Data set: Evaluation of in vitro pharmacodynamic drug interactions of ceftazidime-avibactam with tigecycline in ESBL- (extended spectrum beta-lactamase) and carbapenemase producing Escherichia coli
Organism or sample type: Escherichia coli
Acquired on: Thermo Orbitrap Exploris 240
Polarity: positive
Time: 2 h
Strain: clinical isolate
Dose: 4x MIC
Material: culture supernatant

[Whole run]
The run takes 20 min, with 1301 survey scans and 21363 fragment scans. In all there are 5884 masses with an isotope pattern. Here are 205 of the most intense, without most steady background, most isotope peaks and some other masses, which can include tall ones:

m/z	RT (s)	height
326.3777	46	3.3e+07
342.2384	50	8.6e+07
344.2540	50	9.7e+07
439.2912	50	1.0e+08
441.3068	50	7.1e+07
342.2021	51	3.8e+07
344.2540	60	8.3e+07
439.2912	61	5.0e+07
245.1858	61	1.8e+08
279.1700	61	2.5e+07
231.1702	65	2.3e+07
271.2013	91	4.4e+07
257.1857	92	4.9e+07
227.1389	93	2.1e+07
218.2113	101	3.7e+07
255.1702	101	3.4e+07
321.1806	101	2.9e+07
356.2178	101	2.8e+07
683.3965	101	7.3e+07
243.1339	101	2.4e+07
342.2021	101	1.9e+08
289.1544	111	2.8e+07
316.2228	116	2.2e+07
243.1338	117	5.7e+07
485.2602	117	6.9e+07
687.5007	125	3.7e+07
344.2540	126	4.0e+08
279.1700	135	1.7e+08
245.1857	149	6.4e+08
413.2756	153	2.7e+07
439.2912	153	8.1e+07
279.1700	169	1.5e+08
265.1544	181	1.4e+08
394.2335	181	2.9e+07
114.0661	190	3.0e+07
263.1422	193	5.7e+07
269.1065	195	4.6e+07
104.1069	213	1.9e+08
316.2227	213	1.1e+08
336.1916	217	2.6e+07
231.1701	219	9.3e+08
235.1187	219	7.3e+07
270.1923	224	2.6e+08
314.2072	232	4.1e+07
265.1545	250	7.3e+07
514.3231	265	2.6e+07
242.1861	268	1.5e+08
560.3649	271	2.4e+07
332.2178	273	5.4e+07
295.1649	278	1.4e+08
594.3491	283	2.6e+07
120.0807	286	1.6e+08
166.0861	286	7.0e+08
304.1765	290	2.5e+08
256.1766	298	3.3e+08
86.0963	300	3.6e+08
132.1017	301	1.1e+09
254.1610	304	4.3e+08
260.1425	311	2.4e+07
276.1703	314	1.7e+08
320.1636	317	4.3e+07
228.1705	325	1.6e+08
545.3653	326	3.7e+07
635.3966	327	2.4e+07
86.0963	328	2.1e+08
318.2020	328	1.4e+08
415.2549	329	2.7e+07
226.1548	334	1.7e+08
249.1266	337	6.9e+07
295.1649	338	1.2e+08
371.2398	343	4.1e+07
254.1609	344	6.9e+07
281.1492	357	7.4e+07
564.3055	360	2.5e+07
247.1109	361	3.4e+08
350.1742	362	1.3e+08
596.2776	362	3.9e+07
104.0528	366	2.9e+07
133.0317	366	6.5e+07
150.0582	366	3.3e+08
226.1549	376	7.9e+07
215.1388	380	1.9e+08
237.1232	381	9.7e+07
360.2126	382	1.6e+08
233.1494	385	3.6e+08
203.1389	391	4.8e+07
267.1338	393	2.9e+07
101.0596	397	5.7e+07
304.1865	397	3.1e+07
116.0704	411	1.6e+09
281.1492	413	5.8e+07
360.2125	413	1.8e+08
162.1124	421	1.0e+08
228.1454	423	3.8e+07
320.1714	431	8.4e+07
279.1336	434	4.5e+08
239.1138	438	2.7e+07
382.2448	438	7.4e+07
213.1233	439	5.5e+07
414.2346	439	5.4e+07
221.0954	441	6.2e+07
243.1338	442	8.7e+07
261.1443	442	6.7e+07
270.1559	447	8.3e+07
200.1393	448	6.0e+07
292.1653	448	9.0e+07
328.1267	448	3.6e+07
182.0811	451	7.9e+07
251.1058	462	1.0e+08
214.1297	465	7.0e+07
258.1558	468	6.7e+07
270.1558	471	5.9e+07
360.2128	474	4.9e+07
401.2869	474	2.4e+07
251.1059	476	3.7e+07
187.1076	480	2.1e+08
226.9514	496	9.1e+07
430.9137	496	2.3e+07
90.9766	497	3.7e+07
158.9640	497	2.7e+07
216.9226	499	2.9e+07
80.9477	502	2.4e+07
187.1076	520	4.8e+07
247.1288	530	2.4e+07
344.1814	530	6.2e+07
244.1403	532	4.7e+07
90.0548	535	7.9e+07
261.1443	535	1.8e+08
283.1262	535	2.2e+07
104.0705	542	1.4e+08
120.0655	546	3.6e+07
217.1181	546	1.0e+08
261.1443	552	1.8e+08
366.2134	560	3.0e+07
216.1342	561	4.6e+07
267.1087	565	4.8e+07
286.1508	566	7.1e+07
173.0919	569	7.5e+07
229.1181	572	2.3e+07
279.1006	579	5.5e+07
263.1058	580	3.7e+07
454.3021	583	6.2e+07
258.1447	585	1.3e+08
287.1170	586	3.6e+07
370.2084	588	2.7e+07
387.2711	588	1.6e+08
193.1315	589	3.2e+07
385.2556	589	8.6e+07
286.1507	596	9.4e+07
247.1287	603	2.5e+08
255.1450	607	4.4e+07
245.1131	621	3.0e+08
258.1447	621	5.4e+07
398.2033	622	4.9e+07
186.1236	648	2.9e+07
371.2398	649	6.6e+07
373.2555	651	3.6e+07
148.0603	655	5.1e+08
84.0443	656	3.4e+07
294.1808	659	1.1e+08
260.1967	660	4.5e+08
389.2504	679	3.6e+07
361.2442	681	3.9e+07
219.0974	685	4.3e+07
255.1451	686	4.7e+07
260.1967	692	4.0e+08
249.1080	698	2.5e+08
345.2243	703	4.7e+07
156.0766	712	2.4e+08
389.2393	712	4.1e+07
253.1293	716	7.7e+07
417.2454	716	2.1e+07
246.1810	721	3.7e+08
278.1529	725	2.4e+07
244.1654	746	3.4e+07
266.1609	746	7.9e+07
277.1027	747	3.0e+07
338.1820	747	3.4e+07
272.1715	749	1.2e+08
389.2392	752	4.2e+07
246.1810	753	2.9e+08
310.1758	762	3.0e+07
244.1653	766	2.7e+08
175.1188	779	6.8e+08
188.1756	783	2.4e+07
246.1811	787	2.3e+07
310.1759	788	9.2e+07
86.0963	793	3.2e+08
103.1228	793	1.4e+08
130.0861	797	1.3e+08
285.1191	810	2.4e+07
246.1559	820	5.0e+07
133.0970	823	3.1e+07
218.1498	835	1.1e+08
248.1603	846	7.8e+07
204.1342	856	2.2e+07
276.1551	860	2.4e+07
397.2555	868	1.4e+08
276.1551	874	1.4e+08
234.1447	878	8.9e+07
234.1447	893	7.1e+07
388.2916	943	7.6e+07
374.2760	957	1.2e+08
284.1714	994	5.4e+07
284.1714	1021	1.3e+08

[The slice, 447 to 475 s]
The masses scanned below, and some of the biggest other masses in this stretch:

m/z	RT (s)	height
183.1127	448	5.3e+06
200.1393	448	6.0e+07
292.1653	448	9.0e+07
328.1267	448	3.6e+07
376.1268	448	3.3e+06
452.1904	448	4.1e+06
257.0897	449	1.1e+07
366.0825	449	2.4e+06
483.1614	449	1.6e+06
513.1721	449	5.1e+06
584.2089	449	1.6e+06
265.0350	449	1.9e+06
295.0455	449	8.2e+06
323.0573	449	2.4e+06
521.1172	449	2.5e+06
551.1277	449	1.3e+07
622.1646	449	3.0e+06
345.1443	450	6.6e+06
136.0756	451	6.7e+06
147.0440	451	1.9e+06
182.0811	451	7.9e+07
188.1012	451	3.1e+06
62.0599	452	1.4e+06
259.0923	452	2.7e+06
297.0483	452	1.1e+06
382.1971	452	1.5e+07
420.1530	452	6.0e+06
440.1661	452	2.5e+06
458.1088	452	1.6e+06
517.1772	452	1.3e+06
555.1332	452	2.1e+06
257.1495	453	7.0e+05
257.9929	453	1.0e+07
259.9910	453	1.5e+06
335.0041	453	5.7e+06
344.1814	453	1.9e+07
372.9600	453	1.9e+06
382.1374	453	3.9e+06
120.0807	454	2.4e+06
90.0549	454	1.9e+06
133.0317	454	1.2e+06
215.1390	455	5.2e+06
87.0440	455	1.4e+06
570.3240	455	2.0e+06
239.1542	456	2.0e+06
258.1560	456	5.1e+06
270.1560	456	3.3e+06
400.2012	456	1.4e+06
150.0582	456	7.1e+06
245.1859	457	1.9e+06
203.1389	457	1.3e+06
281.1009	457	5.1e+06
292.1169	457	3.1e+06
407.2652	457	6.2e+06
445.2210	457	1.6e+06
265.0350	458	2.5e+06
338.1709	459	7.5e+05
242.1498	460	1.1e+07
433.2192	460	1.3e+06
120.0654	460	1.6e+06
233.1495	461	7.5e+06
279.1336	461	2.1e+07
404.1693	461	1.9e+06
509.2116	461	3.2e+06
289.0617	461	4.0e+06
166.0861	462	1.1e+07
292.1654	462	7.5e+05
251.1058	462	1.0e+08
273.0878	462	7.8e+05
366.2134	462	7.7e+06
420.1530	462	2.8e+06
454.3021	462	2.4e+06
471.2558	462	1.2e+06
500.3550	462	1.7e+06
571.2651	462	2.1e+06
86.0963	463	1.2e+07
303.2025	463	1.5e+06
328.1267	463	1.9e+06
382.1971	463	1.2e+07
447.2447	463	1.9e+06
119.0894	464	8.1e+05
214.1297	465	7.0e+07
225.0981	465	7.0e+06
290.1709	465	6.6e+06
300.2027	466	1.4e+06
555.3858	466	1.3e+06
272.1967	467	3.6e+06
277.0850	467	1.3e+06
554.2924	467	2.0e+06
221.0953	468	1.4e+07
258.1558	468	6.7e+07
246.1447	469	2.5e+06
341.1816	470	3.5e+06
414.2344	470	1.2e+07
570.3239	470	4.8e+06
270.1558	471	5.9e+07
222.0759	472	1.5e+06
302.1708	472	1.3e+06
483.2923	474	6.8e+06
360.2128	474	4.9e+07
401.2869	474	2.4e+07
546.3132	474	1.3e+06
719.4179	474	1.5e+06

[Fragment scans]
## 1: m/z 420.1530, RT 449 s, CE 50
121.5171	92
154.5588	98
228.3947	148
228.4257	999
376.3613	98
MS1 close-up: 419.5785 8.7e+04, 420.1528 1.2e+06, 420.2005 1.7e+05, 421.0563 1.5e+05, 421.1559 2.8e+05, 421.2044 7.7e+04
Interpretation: The ion is C18H27KN3O6+. This ion alone may not settle the call. Some main peaks are unassigned, so the spectrum may be mixed.

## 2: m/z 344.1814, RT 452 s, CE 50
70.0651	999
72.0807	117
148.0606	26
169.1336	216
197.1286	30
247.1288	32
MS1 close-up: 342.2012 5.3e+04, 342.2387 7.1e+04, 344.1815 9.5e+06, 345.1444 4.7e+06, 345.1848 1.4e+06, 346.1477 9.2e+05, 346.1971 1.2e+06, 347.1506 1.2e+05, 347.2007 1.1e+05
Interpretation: Likely Pro-Val-Glu, CC(C)C(NC(=O)C1CCCN1)C(=O)NC(CCC(=O)O)C(=O)O or a close isomer (C15H25N3O6, [M+H]+). (p = 0.73).
Peak formulas, by exact mass: 169.1336 C9H17N2O+ (loss of C6H9NO5); 72.0807 C4H10N+; 70.0651 C4H8N+

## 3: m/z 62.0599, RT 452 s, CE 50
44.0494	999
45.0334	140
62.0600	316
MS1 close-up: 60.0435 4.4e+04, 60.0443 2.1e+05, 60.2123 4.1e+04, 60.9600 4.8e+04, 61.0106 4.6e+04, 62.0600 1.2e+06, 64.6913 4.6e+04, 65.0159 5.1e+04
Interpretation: Ethanolamine, NCCO; C2H7NO, [M+H]+. No standard was run. (p = 0.94). Likely class: Organonitrogen compounds.
Peak formulas, by exact mass: 62.0600 C2H8NO+ (precursor); 45.0334 C2H5O+ (loss of NH3); 44.0494 C2H6N+ (loss of H2O)
Chance of each structure for C2H7NO [M+H]+: Ethanolamine, NCCO (94%); not listed (6%)

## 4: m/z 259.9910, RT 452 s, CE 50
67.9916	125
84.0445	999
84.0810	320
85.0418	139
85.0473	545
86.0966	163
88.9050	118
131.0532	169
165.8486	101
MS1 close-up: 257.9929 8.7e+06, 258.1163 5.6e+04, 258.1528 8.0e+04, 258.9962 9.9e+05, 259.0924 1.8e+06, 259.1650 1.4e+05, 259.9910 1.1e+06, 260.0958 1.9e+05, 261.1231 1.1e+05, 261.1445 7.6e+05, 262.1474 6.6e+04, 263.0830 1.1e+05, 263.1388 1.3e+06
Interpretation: Not annotated.

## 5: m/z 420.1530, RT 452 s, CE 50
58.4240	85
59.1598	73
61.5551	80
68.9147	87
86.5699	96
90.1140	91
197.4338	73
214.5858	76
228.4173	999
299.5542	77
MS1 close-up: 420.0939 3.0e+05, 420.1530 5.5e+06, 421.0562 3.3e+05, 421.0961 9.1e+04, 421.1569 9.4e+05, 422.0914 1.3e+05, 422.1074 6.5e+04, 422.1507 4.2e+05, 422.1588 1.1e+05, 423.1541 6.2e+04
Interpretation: The ion is C18H27KN3O6+. This ion alone may not settle the call. Some main peaks are unassigned, so the spectrum may be mixed.

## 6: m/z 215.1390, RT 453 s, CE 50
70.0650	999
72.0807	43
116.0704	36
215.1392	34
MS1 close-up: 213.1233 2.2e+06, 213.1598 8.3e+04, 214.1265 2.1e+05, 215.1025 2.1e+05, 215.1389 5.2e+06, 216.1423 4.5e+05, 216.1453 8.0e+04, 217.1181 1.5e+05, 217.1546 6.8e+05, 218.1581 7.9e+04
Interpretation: Likely H-Pro-Val-OH, CC(C)C(NC(=O)C1CCCN1)C(=O)O or a close isomer (C10H18N2O3, [M+H]+). (p = 0.78). Likely class: Carboxylic acids and derivatives.
Peak formulas, by exact mass: 215.1392 C10H19N2O3+ (precursor); 72.0807 C4H10N+ (loss of C6H9NO3); 70.0650 C4H8N+ (loss of C6H11NO3)

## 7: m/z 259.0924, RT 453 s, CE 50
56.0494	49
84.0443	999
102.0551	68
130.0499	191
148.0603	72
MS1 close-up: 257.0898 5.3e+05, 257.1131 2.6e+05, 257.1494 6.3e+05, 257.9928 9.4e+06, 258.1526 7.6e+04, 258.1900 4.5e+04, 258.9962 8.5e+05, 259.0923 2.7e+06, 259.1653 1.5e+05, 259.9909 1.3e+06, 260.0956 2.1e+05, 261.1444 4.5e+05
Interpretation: Tentatively Glu-glu, NC(CCC(=O)O)C(=O)NC(CCC(=O)O)C(=O)O or a related isomer (C10H16N2O7, [M+H-H2O]+). (p = 0.52). Likely class: Carboxylic acids and derivatives.
Peak formulas, by exact mass: 148.0603 C5H10NO4+ (loss of C5H5NO2); 130.0499 C5H8NO3+ (loss of C5H7NO3); 102.0551 C4H8NO2+ (loss of C6H7NO4); 84.0443 C4H6NO+ (loss of C6H9NO5); 56.0494 C3H6N+
Chance of each structure: Glu-glu, NC(CCC(=O)O)C(=O)NC(CCC(=O)O)C(=O)O as [M+H-H2O]+ (33%); PyroGlu-Glu, O=C(O)CCC(NC(=O)C1CCC(=O)N1)C(=O)O as [M+H]+ (17%); .gamma.-Glutamyl-L-glutamic Acid, NC(CCC(=O)NC(CCC(=O)O)C(=O)O)C(=O)O as [M+H-H2O]+ (8%); not listed (42%)

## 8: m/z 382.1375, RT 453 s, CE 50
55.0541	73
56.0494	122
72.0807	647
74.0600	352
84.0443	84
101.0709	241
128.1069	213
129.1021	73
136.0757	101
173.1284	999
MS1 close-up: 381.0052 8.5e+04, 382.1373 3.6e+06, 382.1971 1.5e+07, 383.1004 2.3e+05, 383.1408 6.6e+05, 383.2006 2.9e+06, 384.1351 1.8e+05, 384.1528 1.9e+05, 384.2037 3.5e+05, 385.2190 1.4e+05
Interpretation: Tentatively Pro-Val-Glu, CC(C)C(NC(=O)C1CCCN1)C(=O)NC(CCC(=O)O)C(=O)O or a related isomer (C15H25N3O6, [M+K]+). This ion alone may not settle the call. (p = 0.68) The spectrum may be mixed.
Peak formulas, by exact mass: 173.1284 C8H17N2O2+; 136.0757 C8H10NO+; 129.1021 C6H13N2O+; 128.1069 C7H14NO+; 101.0709 C4H9N2O+; 84.0443 C4H6NO+; 74.0600 C3H8NO+; 72.0807 C4H10N+; 56.0494 C3H6N+; 55.0541 C4H7+

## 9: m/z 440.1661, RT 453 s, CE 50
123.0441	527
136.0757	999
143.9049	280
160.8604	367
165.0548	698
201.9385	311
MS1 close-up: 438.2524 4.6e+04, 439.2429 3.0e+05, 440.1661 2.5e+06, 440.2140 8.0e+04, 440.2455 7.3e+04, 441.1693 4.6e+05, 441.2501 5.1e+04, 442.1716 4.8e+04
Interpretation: Ion formula probably C19H26N3O9+. This scan alone may not settle the call. (p = 0.69).
Peak formulas, by exact mass: 165.0548 C9H9O3+; 136.0757 C8H10NO+; 123.0441 C7H7O2+

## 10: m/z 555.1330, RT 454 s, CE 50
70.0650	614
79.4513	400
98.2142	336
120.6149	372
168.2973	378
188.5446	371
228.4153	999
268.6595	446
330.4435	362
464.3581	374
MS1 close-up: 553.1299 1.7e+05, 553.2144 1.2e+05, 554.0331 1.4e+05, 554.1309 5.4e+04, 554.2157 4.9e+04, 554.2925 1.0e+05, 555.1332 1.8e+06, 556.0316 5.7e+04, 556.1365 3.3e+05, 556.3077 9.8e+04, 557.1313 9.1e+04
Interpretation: Ion formula probably C20H28KN4O12+. This ion alone may not settle the call. Some main peaks are unassigned, so the spectrum may be mixed.

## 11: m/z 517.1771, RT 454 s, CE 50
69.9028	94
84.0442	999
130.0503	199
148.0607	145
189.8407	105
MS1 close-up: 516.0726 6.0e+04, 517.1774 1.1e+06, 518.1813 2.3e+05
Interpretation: Ion formula probably C20H29N4O12+. (p = 0.68).
Peak formulas, by exact mass: 148.0607 C5H10NO4+; 130.0503 C5H8NO3+; 84.0442 C4H6NO+
Chance of each structure: PyroGlu-Glu, O=C(O)CCC(NC(=O)C1CCC(=O)N1)C(=O)O as [2M+H]+ (17%); O=C(O)CCC(NC(=O)C(CCC(=O)O)NC(=O)C(CCC(=O)O)NC(=O)C1CCC(=O)N1)C(=O)O as [M+H]+ (in silico) (10%); not listed (73%)

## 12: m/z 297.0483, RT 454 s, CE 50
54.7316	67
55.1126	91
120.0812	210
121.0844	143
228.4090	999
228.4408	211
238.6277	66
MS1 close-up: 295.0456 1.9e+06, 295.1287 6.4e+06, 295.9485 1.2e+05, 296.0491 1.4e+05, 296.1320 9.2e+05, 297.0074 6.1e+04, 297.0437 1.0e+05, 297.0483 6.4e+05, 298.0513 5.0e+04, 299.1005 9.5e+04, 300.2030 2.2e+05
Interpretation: The ion is C10H14KN2O6+. This ion alone may not settle the call. Some main peaks are unassigned, so the spectrum may be mixed.

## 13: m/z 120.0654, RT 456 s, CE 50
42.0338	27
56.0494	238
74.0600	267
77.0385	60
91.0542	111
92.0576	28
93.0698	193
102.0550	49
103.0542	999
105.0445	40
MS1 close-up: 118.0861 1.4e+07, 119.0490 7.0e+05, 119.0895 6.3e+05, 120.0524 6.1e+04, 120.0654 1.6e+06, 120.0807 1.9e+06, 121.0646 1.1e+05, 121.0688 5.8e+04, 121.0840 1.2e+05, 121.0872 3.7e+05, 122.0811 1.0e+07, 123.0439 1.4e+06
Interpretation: The ion is C4H10NO3+. The spectrum may be mixed.

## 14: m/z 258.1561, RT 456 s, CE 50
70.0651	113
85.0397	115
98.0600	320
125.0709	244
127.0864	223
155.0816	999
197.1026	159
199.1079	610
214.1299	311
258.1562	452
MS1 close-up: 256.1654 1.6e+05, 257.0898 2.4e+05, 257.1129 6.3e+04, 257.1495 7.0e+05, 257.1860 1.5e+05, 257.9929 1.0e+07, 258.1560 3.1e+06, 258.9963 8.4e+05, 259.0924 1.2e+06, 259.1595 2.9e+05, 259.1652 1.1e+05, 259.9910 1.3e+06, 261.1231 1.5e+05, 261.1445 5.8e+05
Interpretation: C10H20N5O3+; most likely C10H19N5O3 as [M+H]+. No structure assigned. (p = 0.98).
Peak formulas, by exact mass: 258.1562 C10H20N5O3+ (precursor); 214.1299 C8H16N5O2+ (loss of C2H4O); 199.1079 C9H15N2O3+ (loss of CH5N3); 197.1026 C8H13N4O2+ (loss of C2H7NO); 155.0816 C7H11N2O2+ (loss of C3H9N3O); 127.0864 C6H11N2O+ (loss of C4H9N3O2); 125.0709 C6H9N2O+ (loss of C4H11N3O2); 98.0600 C5H8NO+ (loss of C5H12N4O2); 85.0397 C3H5N2O+ (loss of C7H15N3O2); 70.0651 C4H8N+ (loss of C6H12N4O3)
Chance of each structure for C10H19N5O3 [M+H]+: CC(O)C1NC(=O)C(CCCNC(=N)N)NC1=O (in silico) (22%); not listed (78%)

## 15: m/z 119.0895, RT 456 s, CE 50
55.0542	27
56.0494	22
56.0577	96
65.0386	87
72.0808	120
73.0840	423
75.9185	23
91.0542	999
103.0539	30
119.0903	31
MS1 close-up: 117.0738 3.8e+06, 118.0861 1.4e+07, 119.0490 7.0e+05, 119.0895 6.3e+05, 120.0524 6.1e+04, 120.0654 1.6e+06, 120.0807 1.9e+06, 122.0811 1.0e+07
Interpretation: Losses from the precursor: CH2O2 to 73.0840. The spectrum may be mixed.

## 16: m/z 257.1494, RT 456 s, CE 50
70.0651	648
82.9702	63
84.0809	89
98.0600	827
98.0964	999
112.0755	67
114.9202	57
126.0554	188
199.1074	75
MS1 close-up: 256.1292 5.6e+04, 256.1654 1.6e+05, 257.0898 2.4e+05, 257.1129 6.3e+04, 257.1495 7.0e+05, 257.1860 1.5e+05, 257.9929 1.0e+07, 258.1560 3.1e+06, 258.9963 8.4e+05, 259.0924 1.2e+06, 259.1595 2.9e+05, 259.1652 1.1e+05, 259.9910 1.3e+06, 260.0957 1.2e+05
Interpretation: C12H21N2O4+; most likely C12H20N2O4 as [M+H]+. No structure assigned. (p = 0.75). Likely class: Carboxylic acids and derivatives.
Peak formulas, by exact mass: 199.1074 C9H15N2O3+ (loss of C3H6O); 126.0554 C6H8NO2+ (loss of C6H13NO2); 112.0755 C6H10NO+ (loss of C6H11NO3); 98.0964 C6H12N+ (loss of C6H9NO4); 98.0600 C5H8NO+ (loss of C7H13NO3); 84.0809 C5H10N+ (loss of C7H11NO4); 70.0651 C4H8N+ (loss of C8H13NO4)
Chance of each structure for C12H20N2O4 [M+H]+: CCC(C)C(NC(=O)CN1CCCC1=O)C(=O)O (10%); CC(C)CC(NC(=O)C1CCCN1C=O)C(=O)O (in silico) (6%); CCC(C)C(NC(=O)C1CCCN1C=O)C(=O)O (in silico) (5%); CC(C)CC(NC(=O)CN1CCCC1=O)C(=O)O (3%); not listed (76%)

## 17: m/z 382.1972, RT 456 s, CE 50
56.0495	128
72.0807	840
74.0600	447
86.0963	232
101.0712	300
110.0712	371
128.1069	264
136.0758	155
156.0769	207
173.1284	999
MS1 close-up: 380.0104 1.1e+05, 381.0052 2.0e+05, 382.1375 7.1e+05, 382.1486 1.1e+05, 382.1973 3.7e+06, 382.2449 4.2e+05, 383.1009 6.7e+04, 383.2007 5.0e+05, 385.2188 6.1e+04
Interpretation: C18H28N3O6+; most likely C18H27N3O6 as [M+H]+. No structure assigned. (p = 1.00). Likely class: Polypeptides.
Peak formulas, by exact mass: 173.1284 C8H17N2O2+; 156.0769 C6H10N3O2+; 136.0758 C8H10NO+; 128.1069 C7H14NO+; 110.0712 C5H8N3+; 101.0712 C4H9N2O+; 86.0963 C5H12N+; 74.0600 C3H8NO+; 72.0807 C4H10N+; 56.0495 C3H6N+
Chance of each structure for C18H27N3O6 [M+H]+: Thr-Val-Tyr, CC(C)C(NC(=O)C(N)C(C)O)C(=O)NC(Cc1ccc(O)cc1)C(=O)O (50%); Val-Thr-Tyr, CC(C)C(N)C(=O)NC(C(=O)NC(Cc1ccc(O)cc1)C(=O)O)C(C)O (4%); not listed (46%)

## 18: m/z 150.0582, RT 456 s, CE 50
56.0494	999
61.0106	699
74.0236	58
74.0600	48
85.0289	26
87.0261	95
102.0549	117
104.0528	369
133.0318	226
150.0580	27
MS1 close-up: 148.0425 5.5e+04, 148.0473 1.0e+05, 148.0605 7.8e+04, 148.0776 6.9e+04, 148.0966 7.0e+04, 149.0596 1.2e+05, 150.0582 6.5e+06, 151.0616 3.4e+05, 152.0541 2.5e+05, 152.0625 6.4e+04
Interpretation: [M+H]+, C5H11NO2S, CSCCC(N)C(=O)O, Methionine [level 2]. (Organic acids and derivatives > Carboxylic acids and derivatives).
Peak formulas, by exact mass: 150.0580 C5H12NO2S+ (precursor); 133.0318 C5H9O2S+ (loss of NH3); 104.0528 C4H10NS+ (loss of CH2O2); 102.0549 C4H8NO2+ (loss of CH4S); 87.0261 C4H7S+ (loss of CH5NO2); 85.0289 C4H5O2+; 74.0600 C3H8NO+ (loss of C2H4OS); 74.0236 C2H4NO2+ (loss of C3H8S); 61.0106 C2H5S+ (loss of C3H7NO2); 56.0494 C3H6N+ (loss of C2H6O2S)

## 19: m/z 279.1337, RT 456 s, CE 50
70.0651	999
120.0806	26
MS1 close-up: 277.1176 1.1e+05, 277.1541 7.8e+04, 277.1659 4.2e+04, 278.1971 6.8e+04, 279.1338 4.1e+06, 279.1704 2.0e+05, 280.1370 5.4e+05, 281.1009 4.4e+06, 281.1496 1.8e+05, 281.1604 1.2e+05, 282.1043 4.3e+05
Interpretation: Ion formula probably C14H19N2O4+. (p = 0.82). Likely class: Carboxylic acids and derivatives.
Peak formulas, by exact mass: 70.0651 C4H8N+
Chance of each structure for C14H18N2O4 [M+H]+: prolyltyrosine, O=C(O)C(Cc1ccc(O)cc1)NC(=O)C1CCCN1 (44%); not listed (56%)

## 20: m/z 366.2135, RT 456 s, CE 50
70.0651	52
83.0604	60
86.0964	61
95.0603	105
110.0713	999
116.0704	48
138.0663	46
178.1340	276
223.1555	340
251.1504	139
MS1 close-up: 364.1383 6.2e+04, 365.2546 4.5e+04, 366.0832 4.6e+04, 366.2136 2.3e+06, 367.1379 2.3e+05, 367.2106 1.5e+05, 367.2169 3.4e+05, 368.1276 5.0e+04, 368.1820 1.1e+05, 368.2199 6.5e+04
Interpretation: C17H28N5O4+; most likely C17H27N5O4 as [M+H]+. No structure assigned. (p = 0.99). Likely class: Carboxylic acids and derivatives.
Peak formulas, by exact mass: 251.1504 C12H19N4O2+ (loss of C5H9NO2); 223.1555 C11H19N4O+ (loss of C6H9NO3); 178.1340 C10H16N3+ (loss of C7H12N2O4); 138.0663 C6H8N3O+; 116.0704 C5H10NO2+; 110.0713 C5H8N3+; 95.0603 C5H7N2+; 86.0964 C5H12N+; 83.0604 C4H7N2+; 70.0651 C4H8N+
Chance of each structure for C17H27N5O4 [M+H]+: CC(C)CC(NC(=O)C(N)Cc1cnc[nH]1)C(=O)N1CCCC1C(=O)O (44%); CCC(C)C(NC(=O)C(N)Cc1cnc[nH]1)C(=O)N1CCCC1C(=O)O (16%); not listed (40%)

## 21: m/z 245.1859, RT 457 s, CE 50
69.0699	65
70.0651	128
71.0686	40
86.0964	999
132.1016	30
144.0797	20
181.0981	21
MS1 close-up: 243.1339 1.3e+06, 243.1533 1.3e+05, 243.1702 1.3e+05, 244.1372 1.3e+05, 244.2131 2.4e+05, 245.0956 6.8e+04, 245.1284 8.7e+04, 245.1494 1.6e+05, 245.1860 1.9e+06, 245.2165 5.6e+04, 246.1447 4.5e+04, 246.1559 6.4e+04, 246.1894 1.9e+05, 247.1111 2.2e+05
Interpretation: Tentatively H-Leu-Ile-OH, CCC(C)C(NC(=O)C(N)CC(C)C)C(=O)O or a related isomer (C12H24N2O3, [M+H]+). (p = 0.57). Likely class: Carboxylic acids and derivatives.
Peak formulas, by exact mass: 86.0964 C5H12N+ (loss of C7H13NO3); 70.0651 C4H8N+ (loss of C8H17NO3); 69.0699 C5H9+ (loss of C7H16N2O3)

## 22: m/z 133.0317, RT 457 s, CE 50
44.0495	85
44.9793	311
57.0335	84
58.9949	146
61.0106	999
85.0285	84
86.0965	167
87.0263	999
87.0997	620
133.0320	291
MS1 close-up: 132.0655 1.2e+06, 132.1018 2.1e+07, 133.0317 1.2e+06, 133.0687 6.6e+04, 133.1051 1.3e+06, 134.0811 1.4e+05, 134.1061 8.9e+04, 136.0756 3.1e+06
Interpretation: Losses from the precursor: CH2O2 to 87.0263. By mass alone: 85.0285 C4H5O2+, 57.0335 C3H5O+. The spectrum may be mixed.

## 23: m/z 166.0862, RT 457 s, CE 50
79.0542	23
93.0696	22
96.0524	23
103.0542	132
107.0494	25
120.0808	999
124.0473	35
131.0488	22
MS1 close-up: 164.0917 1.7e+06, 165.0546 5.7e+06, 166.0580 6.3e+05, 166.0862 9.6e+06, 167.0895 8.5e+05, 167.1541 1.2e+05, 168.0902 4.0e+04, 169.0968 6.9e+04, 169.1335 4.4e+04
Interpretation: [M+H]+ of Phenylalanine (C9H11NO2); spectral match. NC(Cc1ccccc1)C(=O)O. Class: Organic acids and derivatives / Carboxylic acids and derivatives.
Peak formulas, by exact mass: 131.0488 C9H7O+ (loss of H2O + NH3); 120.0808 C8H10N+ (loss of CH2O2); 107.0494 C7H7O+ (loss of C2H5NO); 103.0542 C8H7+ (loss of CH5NO2); 93.0696 C7H9+ (loss of C2H3NO2); 79.0542 C6H7+ (loss of C3H5NO2)

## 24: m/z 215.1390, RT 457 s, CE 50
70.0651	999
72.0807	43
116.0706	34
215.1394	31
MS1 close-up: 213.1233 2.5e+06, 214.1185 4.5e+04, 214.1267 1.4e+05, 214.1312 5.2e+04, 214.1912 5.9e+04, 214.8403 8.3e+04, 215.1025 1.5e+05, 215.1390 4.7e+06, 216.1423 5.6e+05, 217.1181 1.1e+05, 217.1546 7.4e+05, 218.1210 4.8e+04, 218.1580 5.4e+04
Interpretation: Likely H-Pro-Val-OH, CC(C)C(NC(=O)C1CCCN1)C(=O)O or a close isomer (C10H18N2O3, [M+H]+). (p = 0.78). Likely class: Carboxylic acids and derivatives.
Peak formulas, by exact mass: 215.1394 C10H19N2O3+ (precursor); 72.0807 C4H10N+ (loss of C6H9NO3); 70.0651 C4H8N+ (loss of C6H11NO3)

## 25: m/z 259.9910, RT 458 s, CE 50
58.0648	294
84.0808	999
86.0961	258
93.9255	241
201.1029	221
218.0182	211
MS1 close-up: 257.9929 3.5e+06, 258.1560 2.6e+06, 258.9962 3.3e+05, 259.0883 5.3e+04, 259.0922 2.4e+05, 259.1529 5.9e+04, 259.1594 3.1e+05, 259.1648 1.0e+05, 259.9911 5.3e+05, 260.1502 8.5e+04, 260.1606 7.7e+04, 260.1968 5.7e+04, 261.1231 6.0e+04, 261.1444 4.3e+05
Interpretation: By mass alone: 58.0648 C3H8N+.

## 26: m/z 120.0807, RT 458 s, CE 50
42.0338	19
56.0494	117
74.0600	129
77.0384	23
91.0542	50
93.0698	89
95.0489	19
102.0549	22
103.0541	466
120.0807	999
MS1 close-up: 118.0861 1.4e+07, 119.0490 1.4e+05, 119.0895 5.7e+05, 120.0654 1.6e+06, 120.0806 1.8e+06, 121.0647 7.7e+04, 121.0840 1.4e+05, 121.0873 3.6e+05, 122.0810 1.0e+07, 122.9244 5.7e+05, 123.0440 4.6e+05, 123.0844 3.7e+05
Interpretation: The ion is C8H10N+. Possibly formed in the source. (p = 1.00).
Peak formulas, by exact mass: 120.0807 C8H10N+ (precursor); 103.0541 C8H7+ (loss of NH3); 93.0698 C7H9+ (loss of HCN); 91.0542 C7H7+ (loss of CH3N); 77.0384 C6H5+ (loss of C2H5N); 56.0494 C3H6N+ (loss of C5H4)

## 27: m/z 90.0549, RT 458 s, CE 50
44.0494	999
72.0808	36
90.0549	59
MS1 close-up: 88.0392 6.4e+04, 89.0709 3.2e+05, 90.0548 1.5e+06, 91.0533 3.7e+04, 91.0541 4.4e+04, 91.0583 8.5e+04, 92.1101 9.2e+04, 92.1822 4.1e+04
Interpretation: C3H8NO2+; most likely C3H7NO2 as [M+H]+. No structure assigned. (p = 0.76).
Peak formulas, by exact mass: 90.0549 C3H8NO2+ (precursor); 44.0494 C2H6N+ (loss of CH2O2)
Chance of each structure for C3H7NO2 [M+H]+: Alanine, CC(N)C(=O)O (34%); Sarcosine, CNCC(=O)O (4%); not listed (62%)

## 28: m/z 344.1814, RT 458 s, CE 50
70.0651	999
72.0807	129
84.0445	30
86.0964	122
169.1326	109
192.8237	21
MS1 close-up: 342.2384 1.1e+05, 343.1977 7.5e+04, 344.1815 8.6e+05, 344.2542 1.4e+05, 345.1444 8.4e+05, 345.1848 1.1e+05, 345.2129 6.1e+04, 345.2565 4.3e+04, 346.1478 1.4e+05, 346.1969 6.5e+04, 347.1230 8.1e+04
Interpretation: Likely Pro-Val-Glu, CC(C)C(NC(=O)C1CCCN1)C(=O)NC(CCC(=O)O)C(=O)O or a close isomer (C15H25N3O6, [M+H]+). (p = 0.73).
Peak formulas, by exact mass: 169.1326 C9H17N2O+ (loss of C6H9NO5); 86.0964 C5H12N+; 72.0807 C4H10N+; 70.0651 C4H8N+

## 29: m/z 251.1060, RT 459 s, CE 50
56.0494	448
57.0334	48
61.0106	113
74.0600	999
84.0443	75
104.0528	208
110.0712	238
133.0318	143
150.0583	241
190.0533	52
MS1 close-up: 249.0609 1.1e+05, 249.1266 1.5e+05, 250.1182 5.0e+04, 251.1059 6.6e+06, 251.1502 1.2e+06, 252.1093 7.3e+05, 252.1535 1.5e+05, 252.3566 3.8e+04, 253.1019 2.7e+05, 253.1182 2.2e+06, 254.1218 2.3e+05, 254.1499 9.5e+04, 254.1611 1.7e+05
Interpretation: Formula C9H18N2O4S, ion [M+H]+. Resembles Thr-Met (CSCCC(NC(=O)C(N)C(C)O)C(=O)O) but not peak for peak; possibly an isomer. Class: Organic acids and derivatives / Carboxylic acids and derivatives.
Peak formulas, by exact mass: 190.0533 C7H12NO3S+ (loss of C2H7NO); 150.0583 C5H12NO2S+ (loss of C4H7NO2); 133.0318 C5H9O2S+ (loss of C4H10N2O2); 104.0528 C4H10NS+ (loss of C5H9NO4); 84.0443 C4H6NO+ (loss of C5H13NO3S); 74.0600 C3H8NO+ (loss of C6H11NO3S); 61.0106 C2H5S+ (loss of C7H14N2O4); 57.0334 C3H5O+ (loss of C6H14N2O3S); 56.0494 C3H6N+ (loss of C6H13NO4S)

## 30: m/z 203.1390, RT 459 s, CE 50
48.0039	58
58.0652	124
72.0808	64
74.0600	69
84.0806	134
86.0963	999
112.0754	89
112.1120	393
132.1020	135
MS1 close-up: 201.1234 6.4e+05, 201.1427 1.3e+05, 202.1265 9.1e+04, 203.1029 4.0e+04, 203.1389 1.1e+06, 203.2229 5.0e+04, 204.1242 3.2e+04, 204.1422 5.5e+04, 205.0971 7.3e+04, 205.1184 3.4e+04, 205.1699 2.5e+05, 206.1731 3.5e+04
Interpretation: C9H19N2O3+; most likely C9H18N2O3 as [M+H]+. No structure assigned. (p = 0.95). Likely class: Carboxylic acids and derivatives.
Peak formulas, by exact mass: 132.1020 C6H14NO2+ (loss of C3H5NO); 112.1120 C7H14N+ (loss of C2H5NO3); 112.0754 C6H10NO+ (loss of C3H9NO2); 86.0963 C5H12N+ (loss of C4H7NO3); 84.0806 C5H10N+ (loss of C4H9NO3); 74.0600 C3H8NO+ (loss of C6H11NO2); 72.0808 C4H10N+ (loss of C5H9NO3); 58.0652 C3H8N+ (loss of C6H11NO3)
Chance of each structure for C9H18N2O3 [M+H]+: Ala-Leu, CC(C)CC(NC(=O)C(C)N)C(=O)O (13%); Ala-Ile, CCC(C)C(NC(=O)C(C)N)C(=O)O (13%); not listed (74%)

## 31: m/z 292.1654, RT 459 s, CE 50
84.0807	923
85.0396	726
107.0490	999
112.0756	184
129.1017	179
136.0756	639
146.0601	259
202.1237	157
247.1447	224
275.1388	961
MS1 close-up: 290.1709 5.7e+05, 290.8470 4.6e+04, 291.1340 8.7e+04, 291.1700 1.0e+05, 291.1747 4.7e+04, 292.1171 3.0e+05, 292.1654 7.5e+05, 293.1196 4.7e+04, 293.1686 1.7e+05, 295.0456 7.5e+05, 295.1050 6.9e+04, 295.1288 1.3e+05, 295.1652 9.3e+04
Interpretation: The ion is C15H22N3O3+. (p = 0.99). Likely class: Carboxylic acids and derivatives.
Peak formulas, by exact mass: 275.1388 C15H19N2O3+ (loss of NH3); 247.1447 C14H19N2O2+ (loss of CH3NO); 146.0601 C9H8NO+ (loss of C6H14N2O2); 136.0756 C8H10NO+ (loss of C7H12N2O2); 129.1017 C6H13N2O+ (loss of C9H9NO2); 112.0756 C6H10NO+ (loss of C9H12N2O2); 107.0490 C7H7O+ (loss of C8H15N3O2); 85.0396 C3H5N2O+; 84.0807 C5H10N+

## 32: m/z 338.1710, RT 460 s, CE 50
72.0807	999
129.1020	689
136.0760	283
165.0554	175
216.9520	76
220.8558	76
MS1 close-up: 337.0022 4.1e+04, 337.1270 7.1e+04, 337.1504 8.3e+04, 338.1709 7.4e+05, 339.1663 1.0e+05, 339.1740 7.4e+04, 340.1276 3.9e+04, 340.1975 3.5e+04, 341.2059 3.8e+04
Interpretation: C16H24N3O5+; most likely C16H23N3O5 as [M+H]+. No structure assigned. (p = 0.98).
Peak formulas, by exact mass: 165.0554 C9H9O3+ (loss of C7H15N3O2); 136.0760 C8H10NO+; 129.1020 C6H13N2O+; 72.0807 C4H10N+
Chance of each structure for C16H23N3O5 [M+H]+: Gly-Val-Tyr, CC(C)C(NC(=O)CN)C(=O)NC(Cc1ccc(O)cc1)C(=O)O (45%); Val-Gly-Tyr, CC(C)C(N)C(=O)NCC(=O)NC(Cc1ccc(O)cc1)C(=O)O (5%); not listed (50%)

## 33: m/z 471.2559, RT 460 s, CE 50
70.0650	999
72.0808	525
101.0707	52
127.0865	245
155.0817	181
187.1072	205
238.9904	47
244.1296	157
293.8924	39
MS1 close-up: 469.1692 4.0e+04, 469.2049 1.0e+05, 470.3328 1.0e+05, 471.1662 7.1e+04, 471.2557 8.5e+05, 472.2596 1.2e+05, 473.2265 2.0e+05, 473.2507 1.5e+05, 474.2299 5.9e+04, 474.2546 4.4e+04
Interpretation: C20H35N6O7+; most likely C20H34N6O7 as [M+H]+. No structure assigned. (p = 0.94). Likely class: Polypeptides.
Peak formulas, by exact mass: 244.1296 C10H18N3O4+; 187.1072 C8H15N2O3+; 155.0817 C7H11N2O2+; 127.0865 C6H11N2O+; 101.0707 C4H9N2O+; 72.0808 C4H10N+; 70.0650 C4H8N+

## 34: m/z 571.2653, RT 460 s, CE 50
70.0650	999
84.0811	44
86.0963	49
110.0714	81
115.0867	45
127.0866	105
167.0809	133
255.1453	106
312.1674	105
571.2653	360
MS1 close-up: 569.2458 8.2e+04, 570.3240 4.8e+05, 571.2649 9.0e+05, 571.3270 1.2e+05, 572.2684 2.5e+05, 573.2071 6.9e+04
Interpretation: C29H37F2N6O2S+ fits the precursor's mass; [M+H]+ of C29H36F2N6O2S. Structure not assigned.
Peak formulas, by exact mass: 571.2653 C29H37F2N6O2S+ (precursor); 255.1453 C9H21F2N4S+; 167.0809 C8H11N2O2+; 127.0866 C6H11N2O+; 115.0867 C5H11N2O+; 86.0963 C5H12N+; 84.0811 C5H10N+; 70.0650 C4H8N+

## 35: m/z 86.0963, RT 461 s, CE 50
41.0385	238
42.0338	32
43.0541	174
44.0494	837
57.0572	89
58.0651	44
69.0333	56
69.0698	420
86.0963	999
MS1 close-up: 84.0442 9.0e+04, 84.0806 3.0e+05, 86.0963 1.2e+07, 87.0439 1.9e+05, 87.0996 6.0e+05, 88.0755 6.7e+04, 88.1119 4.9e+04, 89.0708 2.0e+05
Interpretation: The ion is C5H12N+. Possibly formed in the source. (p = 1.00).
Peak formulas, by exact mass: 86.0963 C5H12N+ (precursor); 69.0698 C5H9+ (loss of NH3); 58.0651 C3H8N+ (loss of C2H4); 44.0494 C2H6N+ (loss of C3H6); 43.0541 C3H7+ (loss of C2H5N); 41.0385 C3H5+ (loss of C2H7N)

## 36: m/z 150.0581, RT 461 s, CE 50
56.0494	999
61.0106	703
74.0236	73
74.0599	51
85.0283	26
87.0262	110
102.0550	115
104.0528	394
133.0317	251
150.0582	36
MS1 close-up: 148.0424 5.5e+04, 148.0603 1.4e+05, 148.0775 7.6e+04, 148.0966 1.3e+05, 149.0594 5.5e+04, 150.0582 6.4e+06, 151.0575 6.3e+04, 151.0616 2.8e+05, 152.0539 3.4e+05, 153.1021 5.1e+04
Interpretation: C5H11NO2S, seen as [M+H]+. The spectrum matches Methionine, CSCCC(N)C(=O)O (MSI level 2). Belongs to Organic acids and derivatives / Carboxylic acids and derivatives.
Peak formulas, by exact mass: 150.0582 C5H12NO2S+ (precursor); 133.0317 C5H9O2S+ (loss of NH3); 104.0528 C4H10NS+ (loss of CH2O2); 102.0550 C4H8NO2+ (loss of CH4S); 87.0262 C4H7S+ (loss of CH5NO2); 85.0283 C4H5O2+; 74.0599 C3H8NO+ (loss of C2H4OS); 74.0236 C2H4NO2+ (loss of C3H8S); 61.0106 C2H5S+ (loss of C3H7NO2); 56.0494 C3H6N+ (loss of C2H6O2S)

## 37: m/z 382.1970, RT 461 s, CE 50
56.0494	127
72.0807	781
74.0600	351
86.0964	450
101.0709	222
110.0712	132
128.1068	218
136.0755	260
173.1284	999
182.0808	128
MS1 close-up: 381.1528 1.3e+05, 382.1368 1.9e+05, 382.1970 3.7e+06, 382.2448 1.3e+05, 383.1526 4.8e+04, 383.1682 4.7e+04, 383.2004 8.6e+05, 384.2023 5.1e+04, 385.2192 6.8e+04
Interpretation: C18H28N3O6+; most likely C18H27N3O6 as [M+H]+. No structure assigned. (p = 1.00). Likely class: Polypeptides.
Peak formulas, by exact mass: 182.0808 C9H12NO3+; 173.1284 C8H17N2O2+; 136.0755 C8H10NO+; 128.1068 C7H14NO+; 110.0712 C5H8N3+; 101.0709 C4H9N2O+; 86.0964 C5H12N+; 74.0600 C3H8NO+; 72.0807 C4H10N+; 56.0494 C3H6N+
Chance of each structure for C18H27N3O6 [M+H]+: Thr-Val-Tyr, CC(C)C(NC(=O)C(N)C(C)O)C(=O)NC(Cc1ccc(O)cc1)C(=O)O (50%); Val-Thr-Tyr, CC(C)C(N)C(=O)NC(C(=O)NC(Cc1ccc(O)cc1)C(=O)O)C(C)O (4%); not listed (46%)

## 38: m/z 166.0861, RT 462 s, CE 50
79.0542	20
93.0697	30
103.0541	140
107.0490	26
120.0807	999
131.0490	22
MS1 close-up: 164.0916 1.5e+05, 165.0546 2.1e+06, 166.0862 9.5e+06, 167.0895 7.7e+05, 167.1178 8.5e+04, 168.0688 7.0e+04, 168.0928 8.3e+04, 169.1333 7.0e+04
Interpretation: Putatively Phenylalanine (C9H11NO2, [M+H]+): c1ccccc1CC(N)C(=O)O. Class: Organic acids and derivatives / Carboxylic acids and derivatives.
Peak formulas, by exact mass: 131.0490 C9H7O+ (loss of H2O + NH3); 120.0807 C8H10N+ (loss of CH2O2); 107.0490 C7H7O+ (loss of C2H5NO); 103.0541 C8H7+ (loss of CH5NO2); 93.0697 C7H9+ (loss of C2H3NO2); 79.0542 C6H7+ (loss of C3H5NO2)

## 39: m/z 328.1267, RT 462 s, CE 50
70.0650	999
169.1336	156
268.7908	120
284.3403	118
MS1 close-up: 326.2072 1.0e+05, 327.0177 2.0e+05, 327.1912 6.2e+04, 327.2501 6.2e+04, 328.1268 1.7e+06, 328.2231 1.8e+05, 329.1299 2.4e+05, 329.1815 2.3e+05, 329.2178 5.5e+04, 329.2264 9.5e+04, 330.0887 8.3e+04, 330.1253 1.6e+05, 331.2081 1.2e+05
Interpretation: C12H23KN3O5+; most likely C12H23N3O5 as [M+K]+. No structure assigned. (p = 0.93). Likely class: Carboxylic acids and derivatives. This ion alone may not settle the call.
Peak formulas, by exact mass: 169.1336 C9H17N2O+ (loss of C3H6KNO4); 70.0650 C4H8N+

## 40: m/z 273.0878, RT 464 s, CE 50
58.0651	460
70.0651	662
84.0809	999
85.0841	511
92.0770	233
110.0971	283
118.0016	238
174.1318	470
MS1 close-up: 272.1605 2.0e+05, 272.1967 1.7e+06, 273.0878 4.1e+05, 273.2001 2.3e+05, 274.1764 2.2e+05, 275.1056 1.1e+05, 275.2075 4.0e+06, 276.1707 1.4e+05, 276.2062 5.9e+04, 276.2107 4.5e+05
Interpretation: Comes out with scan 29, and the two masses fit one molecule, C9H18N2O4S, as [M+H]+ there and [M+Na]+ here. Likely Thr-Met, CSCCC(NC(=O)C(N)C(C)O)C(=O)O or a close isomer (C9H18N2O4S, [M+Na]+). (p = 0.70). Likely class: Carboxylic acids and derivatives. This ion alone may not settle the call.
Peak formulas, by exact mass: 110.0971 C7H12N+ (loss of C2H6NNaO4S); 84.0809 C5H10N+ (loss of C4H8NNaO4S); 70.0651 C4H8N+; 58.0651 C3H8N+

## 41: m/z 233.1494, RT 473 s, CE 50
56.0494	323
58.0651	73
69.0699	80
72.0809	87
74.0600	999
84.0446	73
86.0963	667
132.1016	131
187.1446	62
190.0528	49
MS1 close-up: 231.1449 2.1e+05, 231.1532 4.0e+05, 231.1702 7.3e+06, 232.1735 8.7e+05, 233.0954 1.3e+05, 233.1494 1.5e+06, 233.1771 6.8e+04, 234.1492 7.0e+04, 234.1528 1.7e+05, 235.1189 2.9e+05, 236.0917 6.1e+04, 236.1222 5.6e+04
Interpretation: C10H21N2O4+; most likely C10H20N2O4 as [M+H]+. No structure assigned. (p = 0.97). Likely class: Carboxylic acids and derivatives.
Peak formulas, by exact mass: 187.1446 C9H19N2O2+ (loss of CH2O2); 132.1016 C6H14NO2+ (loss of C4H7NO2); 86.0963 C5H12N+ (loss of C5H9NO4); 84.0446 C4H6NO+ (loss of C6H15NO3); 74.0600 C3H8NO+ (loss of C7H13NO3); 72.0809 C4H10N+ (loss of C6H11NO4); 69.0699 C5H9+ (loss of C5H12N2O4); 58.0651 C3H8N+ (loss of C7H13NO4); 56.0494 C3H6N+ (loss of C7H15NO4)

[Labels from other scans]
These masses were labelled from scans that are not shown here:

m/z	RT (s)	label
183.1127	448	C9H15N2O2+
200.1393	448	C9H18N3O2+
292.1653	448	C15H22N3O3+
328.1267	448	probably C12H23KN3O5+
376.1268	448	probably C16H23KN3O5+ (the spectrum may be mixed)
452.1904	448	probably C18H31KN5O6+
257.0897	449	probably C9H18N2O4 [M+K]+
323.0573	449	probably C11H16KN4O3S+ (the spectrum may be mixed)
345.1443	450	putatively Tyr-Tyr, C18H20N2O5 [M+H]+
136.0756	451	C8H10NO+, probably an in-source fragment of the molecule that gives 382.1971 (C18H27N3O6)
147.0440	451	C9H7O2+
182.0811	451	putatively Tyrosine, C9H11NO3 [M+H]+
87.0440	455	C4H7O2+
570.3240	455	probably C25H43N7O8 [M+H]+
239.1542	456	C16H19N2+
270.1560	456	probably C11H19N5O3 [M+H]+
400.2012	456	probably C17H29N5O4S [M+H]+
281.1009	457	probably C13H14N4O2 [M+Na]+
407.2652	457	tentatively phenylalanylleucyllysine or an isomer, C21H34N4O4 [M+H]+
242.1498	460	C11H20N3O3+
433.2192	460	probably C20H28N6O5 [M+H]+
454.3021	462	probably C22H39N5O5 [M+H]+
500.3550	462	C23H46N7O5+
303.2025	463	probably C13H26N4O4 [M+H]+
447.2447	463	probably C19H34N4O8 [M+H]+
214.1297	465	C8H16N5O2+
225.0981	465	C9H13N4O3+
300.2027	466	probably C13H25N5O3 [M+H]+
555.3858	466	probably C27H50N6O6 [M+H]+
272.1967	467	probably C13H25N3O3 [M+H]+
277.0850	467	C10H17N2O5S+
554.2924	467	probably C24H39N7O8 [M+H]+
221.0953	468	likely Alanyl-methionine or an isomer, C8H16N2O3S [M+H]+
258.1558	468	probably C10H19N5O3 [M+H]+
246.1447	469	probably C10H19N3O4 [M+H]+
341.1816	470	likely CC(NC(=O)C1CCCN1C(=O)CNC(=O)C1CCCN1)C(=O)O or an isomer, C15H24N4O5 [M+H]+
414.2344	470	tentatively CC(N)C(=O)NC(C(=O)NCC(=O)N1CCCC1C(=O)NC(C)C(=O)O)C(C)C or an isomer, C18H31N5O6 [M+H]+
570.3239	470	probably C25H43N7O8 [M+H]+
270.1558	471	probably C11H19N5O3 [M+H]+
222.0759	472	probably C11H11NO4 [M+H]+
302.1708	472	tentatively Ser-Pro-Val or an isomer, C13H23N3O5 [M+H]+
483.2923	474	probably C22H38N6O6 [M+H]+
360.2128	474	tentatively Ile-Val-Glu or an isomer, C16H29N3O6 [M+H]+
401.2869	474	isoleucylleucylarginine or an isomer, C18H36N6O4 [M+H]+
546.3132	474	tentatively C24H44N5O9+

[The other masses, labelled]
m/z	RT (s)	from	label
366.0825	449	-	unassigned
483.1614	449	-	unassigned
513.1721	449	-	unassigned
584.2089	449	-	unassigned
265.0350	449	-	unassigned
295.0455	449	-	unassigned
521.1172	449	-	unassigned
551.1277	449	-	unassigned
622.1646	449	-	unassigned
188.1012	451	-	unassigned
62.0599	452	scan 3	Ethanolamine, C2H7NO [M+H]+
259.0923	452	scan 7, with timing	tentatively Glu-glu or an isomer, C10H16N2O7 [M+H-H2O]+, though it may just be [M+H]+ of the molecule that gives 297.0483 (C10H14N2O6)
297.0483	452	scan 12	probably C10H14KN2O6+ (the spectrum may be mixed), which with 555.1332 fits [M+K]+ of C10H14N2O6
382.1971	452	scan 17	probably C18H27N3O6 [M+H]+
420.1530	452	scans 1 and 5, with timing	probably [M+K]+ of the molecule that gives 382.1971 (C18H27N3O6)
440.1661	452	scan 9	tentatively C19H26N3O9+
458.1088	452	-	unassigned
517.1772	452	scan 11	tentatively C20H29N4O12+
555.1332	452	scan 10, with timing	probably [2M+K]+ of the molecule that gives 297.0483 (C10H14N2O6)
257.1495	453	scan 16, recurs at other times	probably C12H20N2O4 [M+H]+ (perhaps background, or a peak's tail)
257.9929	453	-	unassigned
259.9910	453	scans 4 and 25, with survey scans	probably an isotope peak of 257.9929
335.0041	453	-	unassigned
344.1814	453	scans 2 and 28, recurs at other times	likely Pro-Val-Glu or an isomer, C15H25N3O6 [M+H]+ (perhaps background, or a peak's tail)
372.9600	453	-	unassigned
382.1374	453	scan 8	tentatively Pro-Val-Glu or an isomer, C15H25N3O6 [M+K]+ (the spectrum may be mixed)
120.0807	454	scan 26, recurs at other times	C8H10N+ (perhaps background, or a peak's tail)
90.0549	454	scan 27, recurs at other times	probably C3H7NO2 [M+H]+ (perhaps background, or a peak's tail)
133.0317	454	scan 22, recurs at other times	unassigned (perhaps background, or a peak's tail)
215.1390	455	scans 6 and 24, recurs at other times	likely H-Pro-Val-OH or an isomer, C10H18N2O3 [M+H]+ (perhaps background, or a peak's tail)
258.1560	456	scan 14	probably C10H19N5O3 [M+H]+
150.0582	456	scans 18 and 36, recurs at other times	putatively Methionine, C5H11NO2S [M+H]+ (perhaps background, or a peak's tail)
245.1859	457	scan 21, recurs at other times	tentatively H-Leu-Ile-OH or an isomer, C12H24N2O3 [M+H]+ (perhaps background, or a peak's tail)
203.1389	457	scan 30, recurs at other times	probably C9H18N2O3 [M+H]+ (perhaps background, or a peak's tail)
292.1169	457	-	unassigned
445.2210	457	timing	probably [M+K]+ of the molecule that gives 407.2652 (tentatively phenylalanylleucyllysine or an isomer)
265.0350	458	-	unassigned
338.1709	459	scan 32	probably C16H23N3O5 [M+H]+
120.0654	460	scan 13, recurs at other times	probably C4H10NO3+ (the spectrum may be mixed) (perhaps background, or a peak's tail)
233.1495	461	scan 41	probably C10H20N2O4 [M+H]+
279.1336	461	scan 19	tentatively C14H19N2O4+
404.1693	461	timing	probably [M+K]+ of the molecule that gives 366.2134 (C17H27N5O4)
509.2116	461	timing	probably [M+K]+ of the molecule that gives 471.2558 (C20H34N6O7)
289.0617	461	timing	probably [M+K]+ of the molecule that gives 273.0878 (likely Thr-Met or an isomer)
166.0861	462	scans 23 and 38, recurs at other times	putatively Phenylalanine, C9H11NO2 [M+H]+ (perhaps background, or a peak's tail)
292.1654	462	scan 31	C15H22N3O3+
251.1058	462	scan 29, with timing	probably [M+H]+ of the molecule that gives 273.0878 (likely Thr-Met or an isomer)
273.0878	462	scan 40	likely Thr-Met or an isomer, C9H18N2O4S [M+Na]+
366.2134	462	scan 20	probably C17H27N5O4 [M+H]+
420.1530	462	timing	probably [M+K]+ of the molecule that gives 382.1971 (C18H27N3O6)
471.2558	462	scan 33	probably C20H34N6O7 [M+H]+
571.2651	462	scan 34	probably C29H36F2N6O2S [M+H]+
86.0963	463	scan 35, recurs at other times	C5H12N+ (perhaps background, or a peak's tail)
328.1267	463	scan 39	probably C12H23N3O5 [M+K]+
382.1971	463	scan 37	probably C18H27N3O6 [M+H]+
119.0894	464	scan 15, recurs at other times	unassigned (perhaps background, or a peak's tail)
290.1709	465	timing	probably [M+H]+ of the molecule that gives 328.1267 (C12H23N3O5)
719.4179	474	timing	probably [2M+H]+ of the molecule that gives 360.2128 (tentatively Ile-Val-Glu or an isomer)

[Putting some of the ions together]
- At 452 s, 3 masses probably come from one molecule, C18H27N3O6: 382.1971 [M+H]+, 420.1530 [M+K]+ and 136.0756 fragment.
- At 452 s, 2 masses probably come from one molecule, C10H14N2O6: 297.0483 [M+K]+ and 555.1332 [2M+K]+.
- At 457 s, 2 masses probably come from one molecule, tentatively phenylalanylleucyllysine or an isomer (C21H34N4O4): 407.2652 [M+H]+ and 445.2210 [M+K]+.
- At 462 s, 3 masses probably come from one molecule, likely Thr-Met or an isomer (C9H18N2O4S): 273.0878 [M+Na]+, 251.1058 [M+H]+ and 289.0617 [M+K]+.
- At 462 s, 2 masses probably come from one molecule, C17H27N5O4: 366.2134 [M+H]+ and 404.1693 [M+K]+.
- At 462 s, 2 masses probably come from one molecule, C20H34N6O7: 471.2558 [M+H]+ and 509.2116 [M+K]+.
- At 463 s, 2 masses probably come from one molecule, C18H27N3O6: 382.1971 [M+H]+ and 420.1530 [M+K]+.
- At 463 s, 2 masses probably come from one molecule, C12H23N3O5: 328.1267 [M+K]+ and 290.1709 [M+H]+.
- At 474 s, 2 masses probably come from one molecule, tentatively Ile-Val-Glu or an isomer (C16H29N3O6): 360.2128 [M+H]+ and 719.4179 [2M+H]+.